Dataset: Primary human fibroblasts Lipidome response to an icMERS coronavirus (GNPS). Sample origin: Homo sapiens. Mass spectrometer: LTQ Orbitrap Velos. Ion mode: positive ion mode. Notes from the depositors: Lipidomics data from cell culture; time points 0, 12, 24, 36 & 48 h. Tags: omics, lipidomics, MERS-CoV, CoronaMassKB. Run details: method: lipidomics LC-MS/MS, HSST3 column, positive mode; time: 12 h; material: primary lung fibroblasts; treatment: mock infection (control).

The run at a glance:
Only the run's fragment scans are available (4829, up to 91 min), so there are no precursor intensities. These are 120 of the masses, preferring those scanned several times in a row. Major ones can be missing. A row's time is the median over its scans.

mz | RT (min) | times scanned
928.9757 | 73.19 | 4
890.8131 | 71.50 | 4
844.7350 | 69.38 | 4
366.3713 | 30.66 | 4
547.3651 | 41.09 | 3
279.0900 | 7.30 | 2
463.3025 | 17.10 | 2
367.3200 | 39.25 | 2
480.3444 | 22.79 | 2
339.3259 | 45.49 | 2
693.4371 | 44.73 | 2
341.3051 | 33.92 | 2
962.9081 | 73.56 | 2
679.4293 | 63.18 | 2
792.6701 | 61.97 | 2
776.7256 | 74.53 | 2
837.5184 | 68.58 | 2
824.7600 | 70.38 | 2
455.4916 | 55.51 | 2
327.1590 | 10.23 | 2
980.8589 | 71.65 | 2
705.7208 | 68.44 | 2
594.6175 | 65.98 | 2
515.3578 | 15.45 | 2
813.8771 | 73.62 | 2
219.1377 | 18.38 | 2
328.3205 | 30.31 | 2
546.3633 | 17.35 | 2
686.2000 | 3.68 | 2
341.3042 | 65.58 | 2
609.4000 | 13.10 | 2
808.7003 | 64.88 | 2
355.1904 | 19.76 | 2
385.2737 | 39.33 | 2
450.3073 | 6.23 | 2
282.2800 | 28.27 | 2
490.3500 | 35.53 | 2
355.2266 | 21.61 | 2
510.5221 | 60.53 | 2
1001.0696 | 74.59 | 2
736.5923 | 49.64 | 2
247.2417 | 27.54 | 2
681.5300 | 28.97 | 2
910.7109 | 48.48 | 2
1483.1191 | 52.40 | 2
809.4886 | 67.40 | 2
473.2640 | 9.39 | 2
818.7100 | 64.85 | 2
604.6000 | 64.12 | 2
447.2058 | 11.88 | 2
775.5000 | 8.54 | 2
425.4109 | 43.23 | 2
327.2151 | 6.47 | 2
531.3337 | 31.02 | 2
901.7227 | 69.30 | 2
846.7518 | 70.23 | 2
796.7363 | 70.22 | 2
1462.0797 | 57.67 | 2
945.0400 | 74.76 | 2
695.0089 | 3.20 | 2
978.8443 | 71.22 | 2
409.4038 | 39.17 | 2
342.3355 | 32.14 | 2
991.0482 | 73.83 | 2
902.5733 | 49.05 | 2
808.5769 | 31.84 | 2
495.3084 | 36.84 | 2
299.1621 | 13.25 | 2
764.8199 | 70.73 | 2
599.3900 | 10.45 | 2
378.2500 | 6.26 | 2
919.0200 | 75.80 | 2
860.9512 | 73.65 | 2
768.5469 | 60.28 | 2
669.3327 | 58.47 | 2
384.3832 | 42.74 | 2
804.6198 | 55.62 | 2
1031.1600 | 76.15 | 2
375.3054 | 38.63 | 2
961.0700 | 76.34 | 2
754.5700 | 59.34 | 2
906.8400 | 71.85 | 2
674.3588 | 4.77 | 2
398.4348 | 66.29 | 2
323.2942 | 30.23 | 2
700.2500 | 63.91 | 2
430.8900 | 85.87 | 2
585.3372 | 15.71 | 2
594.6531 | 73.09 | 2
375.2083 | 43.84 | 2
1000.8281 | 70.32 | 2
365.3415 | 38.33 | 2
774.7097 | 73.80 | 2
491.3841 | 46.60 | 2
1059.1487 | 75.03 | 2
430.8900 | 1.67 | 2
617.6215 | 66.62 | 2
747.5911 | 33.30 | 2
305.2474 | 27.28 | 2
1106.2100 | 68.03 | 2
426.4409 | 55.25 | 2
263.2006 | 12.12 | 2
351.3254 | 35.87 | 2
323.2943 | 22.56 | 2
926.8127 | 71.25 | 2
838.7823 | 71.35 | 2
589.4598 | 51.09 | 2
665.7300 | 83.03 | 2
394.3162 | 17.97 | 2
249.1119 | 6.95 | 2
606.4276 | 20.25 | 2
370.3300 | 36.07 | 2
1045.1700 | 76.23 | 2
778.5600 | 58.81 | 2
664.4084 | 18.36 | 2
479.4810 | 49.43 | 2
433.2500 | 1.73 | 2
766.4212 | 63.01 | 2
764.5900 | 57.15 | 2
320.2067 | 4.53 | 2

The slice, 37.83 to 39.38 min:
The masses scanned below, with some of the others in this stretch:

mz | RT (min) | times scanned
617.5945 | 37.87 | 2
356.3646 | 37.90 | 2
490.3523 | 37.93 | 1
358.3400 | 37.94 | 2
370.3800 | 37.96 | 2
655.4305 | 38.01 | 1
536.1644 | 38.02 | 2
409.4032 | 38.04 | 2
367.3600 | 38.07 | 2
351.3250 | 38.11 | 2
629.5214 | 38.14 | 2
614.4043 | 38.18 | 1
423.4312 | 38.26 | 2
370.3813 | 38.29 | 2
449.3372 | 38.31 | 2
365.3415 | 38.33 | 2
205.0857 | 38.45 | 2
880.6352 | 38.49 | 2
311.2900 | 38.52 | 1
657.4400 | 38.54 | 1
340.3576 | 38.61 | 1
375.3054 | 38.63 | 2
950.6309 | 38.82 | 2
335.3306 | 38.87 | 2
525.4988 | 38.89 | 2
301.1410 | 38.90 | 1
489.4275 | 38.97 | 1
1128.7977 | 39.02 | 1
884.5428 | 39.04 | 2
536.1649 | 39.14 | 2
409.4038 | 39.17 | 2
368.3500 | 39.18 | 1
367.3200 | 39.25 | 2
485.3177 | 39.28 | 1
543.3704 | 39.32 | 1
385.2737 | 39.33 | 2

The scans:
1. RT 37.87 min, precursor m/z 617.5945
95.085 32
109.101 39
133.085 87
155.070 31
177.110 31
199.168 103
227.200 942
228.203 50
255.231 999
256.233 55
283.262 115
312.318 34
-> Ranked ion formulas (unconfirmed): C40H77N2O2+, score 0.46.

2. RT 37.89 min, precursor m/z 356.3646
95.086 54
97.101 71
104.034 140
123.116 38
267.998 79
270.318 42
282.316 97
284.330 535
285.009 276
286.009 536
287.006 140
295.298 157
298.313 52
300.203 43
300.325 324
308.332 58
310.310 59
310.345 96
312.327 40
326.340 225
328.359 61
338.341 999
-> Low-mass fragments fit 104.034 C3H6NO3+, 97.101 C7H13+, 95.086 C7H11+.

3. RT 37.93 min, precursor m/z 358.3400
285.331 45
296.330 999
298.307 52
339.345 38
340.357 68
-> Ranked ion formulas (unconfirmed): C20H44N3O2+, score 0.08.

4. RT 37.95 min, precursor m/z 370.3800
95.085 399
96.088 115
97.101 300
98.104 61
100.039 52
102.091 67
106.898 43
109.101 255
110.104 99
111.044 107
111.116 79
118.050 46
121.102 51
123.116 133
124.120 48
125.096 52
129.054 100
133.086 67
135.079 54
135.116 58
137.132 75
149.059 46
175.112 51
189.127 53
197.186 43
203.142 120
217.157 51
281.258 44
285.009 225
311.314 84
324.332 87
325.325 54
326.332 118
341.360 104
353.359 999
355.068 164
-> Low-mass fragments fit 137.132 C10H17+, 123.116 C9H15+, 121.102 C9H13+, 111.116 C8H15+, 109.101 C8H13+, 97.101 C7H13+, 95.085 C7H11+.

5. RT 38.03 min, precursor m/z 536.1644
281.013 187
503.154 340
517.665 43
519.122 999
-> Reads as siloxane background ion. A better scan would help confirm this. (p = 0.93)

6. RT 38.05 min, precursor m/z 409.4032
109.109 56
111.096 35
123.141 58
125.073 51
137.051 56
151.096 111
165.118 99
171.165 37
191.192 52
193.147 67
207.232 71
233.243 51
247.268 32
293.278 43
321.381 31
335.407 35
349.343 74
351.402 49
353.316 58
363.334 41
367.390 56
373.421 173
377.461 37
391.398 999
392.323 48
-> The ion is C27H53O2+. A better scan would help confirm this.

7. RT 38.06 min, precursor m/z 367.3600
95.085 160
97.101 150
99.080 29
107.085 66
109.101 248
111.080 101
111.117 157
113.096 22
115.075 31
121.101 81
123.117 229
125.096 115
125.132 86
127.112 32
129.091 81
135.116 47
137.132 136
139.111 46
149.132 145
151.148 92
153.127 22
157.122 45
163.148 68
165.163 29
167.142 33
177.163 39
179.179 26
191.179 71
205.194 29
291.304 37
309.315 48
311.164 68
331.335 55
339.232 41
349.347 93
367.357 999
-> C24H47O2+; most likely C24H46O2 as [M+H]+. No structure assigned. (p = 0.93).
Fragment ions:
95.085: C7H11+
97.101: C7H13+
99.080: C6H11O+
107.085: C8H11+
109.101: C8H13+
111.080: C7H11O+
111.117: C8H15+
113.096: C7H13O+
115.075: C6H11O2+
121.101: C9H13+
123.117: C9H15+
125.096: C8H13O+
125.132: C9H17+
127.112: C8H15O+
129.091: C7H13O2+
135.116: C10H15+
137.132: C10H17+
139.111: C9H15O+
149.132: C11H17+
151.148: C11H19+
153.127: C10H17O+
157.122: C9H17O2+
163.148: C12H19+
165.163: C12H21+
167.142: C11H19O+
177.163: C13H21+
179.179: C13H23+ (loss of C11H24O2)
191.179: C14H23+
291.304: C21H39+ (loss of C3H8O2)
309.315: C21H41O+ (loss of C3H6O)
331.335: C24H43+ (loss of 2 H2O)
349.347: C24H45O+ (loss of H2O)
367.357: C24H47O2+ (precursor)

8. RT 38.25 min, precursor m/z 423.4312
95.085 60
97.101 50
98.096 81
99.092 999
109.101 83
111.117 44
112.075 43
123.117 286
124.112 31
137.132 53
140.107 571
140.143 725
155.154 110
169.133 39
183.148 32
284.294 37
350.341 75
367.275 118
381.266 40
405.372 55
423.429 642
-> C27H55N2O+; most likely C27H54N2O as [M+H]+. No structure assigned. (p = 0.81).
Chance of each structure for C27H54N2O [M+H]+:
37% N-(2,2,6,6-tetramethylpiperidin-4-yl)octadecanamide, CCCCCCCCCCCCCCCCCC(=O)NC1CC(C)(C)NC(C)(C)C1
63% none of these
Fragment ions:
95.085: C7H11+
97.101: C7H13+
98.096: C6H12N+
99.092: C5H11N2+
109.101: C8H13+
111.117: C8H15+
112.075: C6H10NO+
123.117: C9H15+
137.132: C10H17+
140.107: C8H14NO+
140.143: C9H18N+
155.154: C9H19N2+
350.341: C23H44NO+ (loss of C4H11N)
423.429: C27H55N2O+ (precursor)

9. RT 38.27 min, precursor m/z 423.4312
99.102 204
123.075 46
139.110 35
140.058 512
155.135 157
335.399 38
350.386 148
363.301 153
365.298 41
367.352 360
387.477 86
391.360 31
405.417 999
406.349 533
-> Tentative composition C27H55N2O+. A better scan would help confirm this. Much of the strong signal is not assigned to this ion.

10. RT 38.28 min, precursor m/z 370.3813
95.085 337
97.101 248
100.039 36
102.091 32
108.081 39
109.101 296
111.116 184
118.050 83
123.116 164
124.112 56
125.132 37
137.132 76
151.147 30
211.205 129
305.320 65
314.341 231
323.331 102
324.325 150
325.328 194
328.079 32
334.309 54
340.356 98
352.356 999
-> Low-mass fragments fit 137.132 C10H17+, 124.112 C8H14N+, 123.116 C9H15+, 118.050 C4H8NO3+, 111.116 C8H15+, 109.101 C8H13+, 97.101 C7H13+, 95.085 C7H11+.

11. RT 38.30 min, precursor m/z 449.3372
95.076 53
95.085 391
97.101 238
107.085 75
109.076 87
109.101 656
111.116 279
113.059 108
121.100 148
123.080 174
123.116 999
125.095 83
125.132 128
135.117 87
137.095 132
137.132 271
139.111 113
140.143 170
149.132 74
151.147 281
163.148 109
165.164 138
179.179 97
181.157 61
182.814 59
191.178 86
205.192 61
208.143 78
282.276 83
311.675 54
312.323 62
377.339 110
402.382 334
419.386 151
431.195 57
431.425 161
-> Ranked ion formulas (unconfirmed): C26H45N2O4+, score 0.31. Low-mass fragments fit 165.164 C12H21+, 163.148 C12H19+, 149.132 C11H17+, 140.143 C9H18N+, 137.132 C10H17+, 135.117 C10H15+, 125.132 C9H17+, 123.116 C9H15+, 111.116 C8H15+, 109.101 C8H13+, 109.076 C6H9N2+, 107.085 C8H11+, 97.101 C7H13+, 95.085 C7H11+.

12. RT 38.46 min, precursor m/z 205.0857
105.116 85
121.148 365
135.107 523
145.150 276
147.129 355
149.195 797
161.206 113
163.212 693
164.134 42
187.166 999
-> The ion is C12H13O3+. A better scan would help confirm this. Much of the strong signal is not assigned to this ion.

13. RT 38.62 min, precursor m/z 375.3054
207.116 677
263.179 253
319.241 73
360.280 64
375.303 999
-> Tentative composition C28H39+. (p = 0.75).
Fragment ions:
207.116: C16H15+ (loss of C12H24)
263.179: C20H23+ (loss of C8H16)
319.241: C24H31+ (loss of C4H8)
375.303: C28H39+ (precursor)

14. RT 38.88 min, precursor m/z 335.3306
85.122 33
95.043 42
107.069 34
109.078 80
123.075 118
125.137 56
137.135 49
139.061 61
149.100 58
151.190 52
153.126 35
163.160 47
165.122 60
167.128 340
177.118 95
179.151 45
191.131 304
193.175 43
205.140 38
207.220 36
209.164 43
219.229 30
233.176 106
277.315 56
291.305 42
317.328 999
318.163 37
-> The ion is C23H43O+. A better scan would help confirm this. Much of the strong signal is not assigned to this ion.

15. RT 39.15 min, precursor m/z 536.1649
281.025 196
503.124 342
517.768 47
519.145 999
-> Reads as siloxane background ion. A better scan would help confirm this. (p = 0.93)

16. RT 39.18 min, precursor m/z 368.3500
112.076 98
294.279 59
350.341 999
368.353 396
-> C23H46NO2+; most likely C23H45NO2 as [M+H]+. No structure assigned. (p = 0.89).
Chance of each structure for C23H45NO2 [M+H]+:
10% CCCCCCCCCCCCCCCCCCNC(=O)CCC(C)=O (in silico)
4% N-(3-hydroxypropyl)-3,7,11,15-tetramethylhexadec-2-enamide, CC(=CC(=O)NCCCO)CCCC(C)CCCC(C)CCCC(C)C
86% none of these
Fragment ions:
112.076: C6H10NO+
294.279: C19H36NO+ (loss of C4H10O)
350.341: C23H44NO+ (loss of H2O)
368.353: C23H46NO2+ (precursor)

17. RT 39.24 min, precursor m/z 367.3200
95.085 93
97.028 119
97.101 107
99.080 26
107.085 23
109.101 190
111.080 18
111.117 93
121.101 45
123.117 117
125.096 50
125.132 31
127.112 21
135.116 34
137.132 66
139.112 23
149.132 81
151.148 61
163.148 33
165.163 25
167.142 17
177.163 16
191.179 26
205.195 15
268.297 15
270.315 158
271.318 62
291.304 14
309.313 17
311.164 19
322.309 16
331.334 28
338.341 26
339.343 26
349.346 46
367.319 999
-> Low-mass fragments fit 165.163 C12H21+, 163.148 C12H19+, 151.148 C11H19+, 149.132 C11H17+, 137.132 C10H17+, 135.116 C10H15+, 125.132 C9H17+, 123.117 C9H15+, 121.101 C9H13+, 111.117 C8H15+, 109.101 C8H13+, 107.085 C8H11+, 97.101 C7H13+, 95.085 C7H11+.

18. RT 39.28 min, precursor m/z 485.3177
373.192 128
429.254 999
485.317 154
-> Tentative composition C30H46O3P+. (p = 0.60). Likely class: Benzene and substituted derivatives.
Fragment ions:
373.192: C22H30O3P+ (loss of C8H16)
429.254: C26H38O3P+ (loss of C4H8)
485.317: C30H46O3P+ (precursor)

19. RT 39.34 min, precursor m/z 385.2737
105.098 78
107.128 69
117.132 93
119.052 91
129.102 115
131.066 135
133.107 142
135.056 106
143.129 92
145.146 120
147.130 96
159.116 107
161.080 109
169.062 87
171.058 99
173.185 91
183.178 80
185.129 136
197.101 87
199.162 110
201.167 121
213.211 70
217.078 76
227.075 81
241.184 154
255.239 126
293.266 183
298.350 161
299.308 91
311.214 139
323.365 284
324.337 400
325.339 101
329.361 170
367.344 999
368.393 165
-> Low-mass fragments fit 159.116 C12H15+, 145.146 C6H17N4+.

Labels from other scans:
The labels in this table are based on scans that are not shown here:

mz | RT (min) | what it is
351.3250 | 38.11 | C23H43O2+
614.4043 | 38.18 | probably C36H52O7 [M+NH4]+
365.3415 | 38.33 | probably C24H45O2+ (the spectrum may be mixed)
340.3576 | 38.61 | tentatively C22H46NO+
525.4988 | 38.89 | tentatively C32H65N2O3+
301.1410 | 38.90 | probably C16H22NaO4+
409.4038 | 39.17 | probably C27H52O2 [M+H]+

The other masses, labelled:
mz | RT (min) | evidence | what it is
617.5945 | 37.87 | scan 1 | no label
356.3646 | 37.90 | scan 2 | no label
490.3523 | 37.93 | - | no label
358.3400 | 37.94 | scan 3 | no label
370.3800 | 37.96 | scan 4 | no label
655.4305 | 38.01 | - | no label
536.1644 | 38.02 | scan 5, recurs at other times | probably a siloxane background ion (perhaps background, or a peak's tail)
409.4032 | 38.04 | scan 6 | probably C27H53O2+
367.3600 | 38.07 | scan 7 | probably C24H46O2 [M+H]+
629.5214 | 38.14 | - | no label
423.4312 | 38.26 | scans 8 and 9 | probably C27H54N2O [M+H]+
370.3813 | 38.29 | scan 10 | no label
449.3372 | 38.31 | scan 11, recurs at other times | no label (perhaps background, or a peak's tail)
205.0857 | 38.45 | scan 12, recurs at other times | probably C12H13O3+ (the spectrum may be mixed) (perhaps background, or a peak's tail)
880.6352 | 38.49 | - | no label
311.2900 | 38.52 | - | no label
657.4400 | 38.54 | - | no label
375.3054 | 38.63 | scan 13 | tentatively C28H39+
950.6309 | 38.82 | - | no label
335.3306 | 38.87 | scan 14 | probably C23H43O+ (the spectrum may be mixed)
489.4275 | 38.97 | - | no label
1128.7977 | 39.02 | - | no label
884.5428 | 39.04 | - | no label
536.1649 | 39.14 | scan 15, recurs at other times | probably a siloxane background ion (perhaps background, or a peak's tail)
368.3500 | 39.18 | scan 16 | probably C23H45NO2 [M+H]+
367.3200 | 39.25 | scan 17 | no label
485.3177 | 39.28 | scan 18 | tentatively C30H46O3P+
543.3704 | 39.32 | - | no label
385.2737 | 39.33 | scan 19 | no label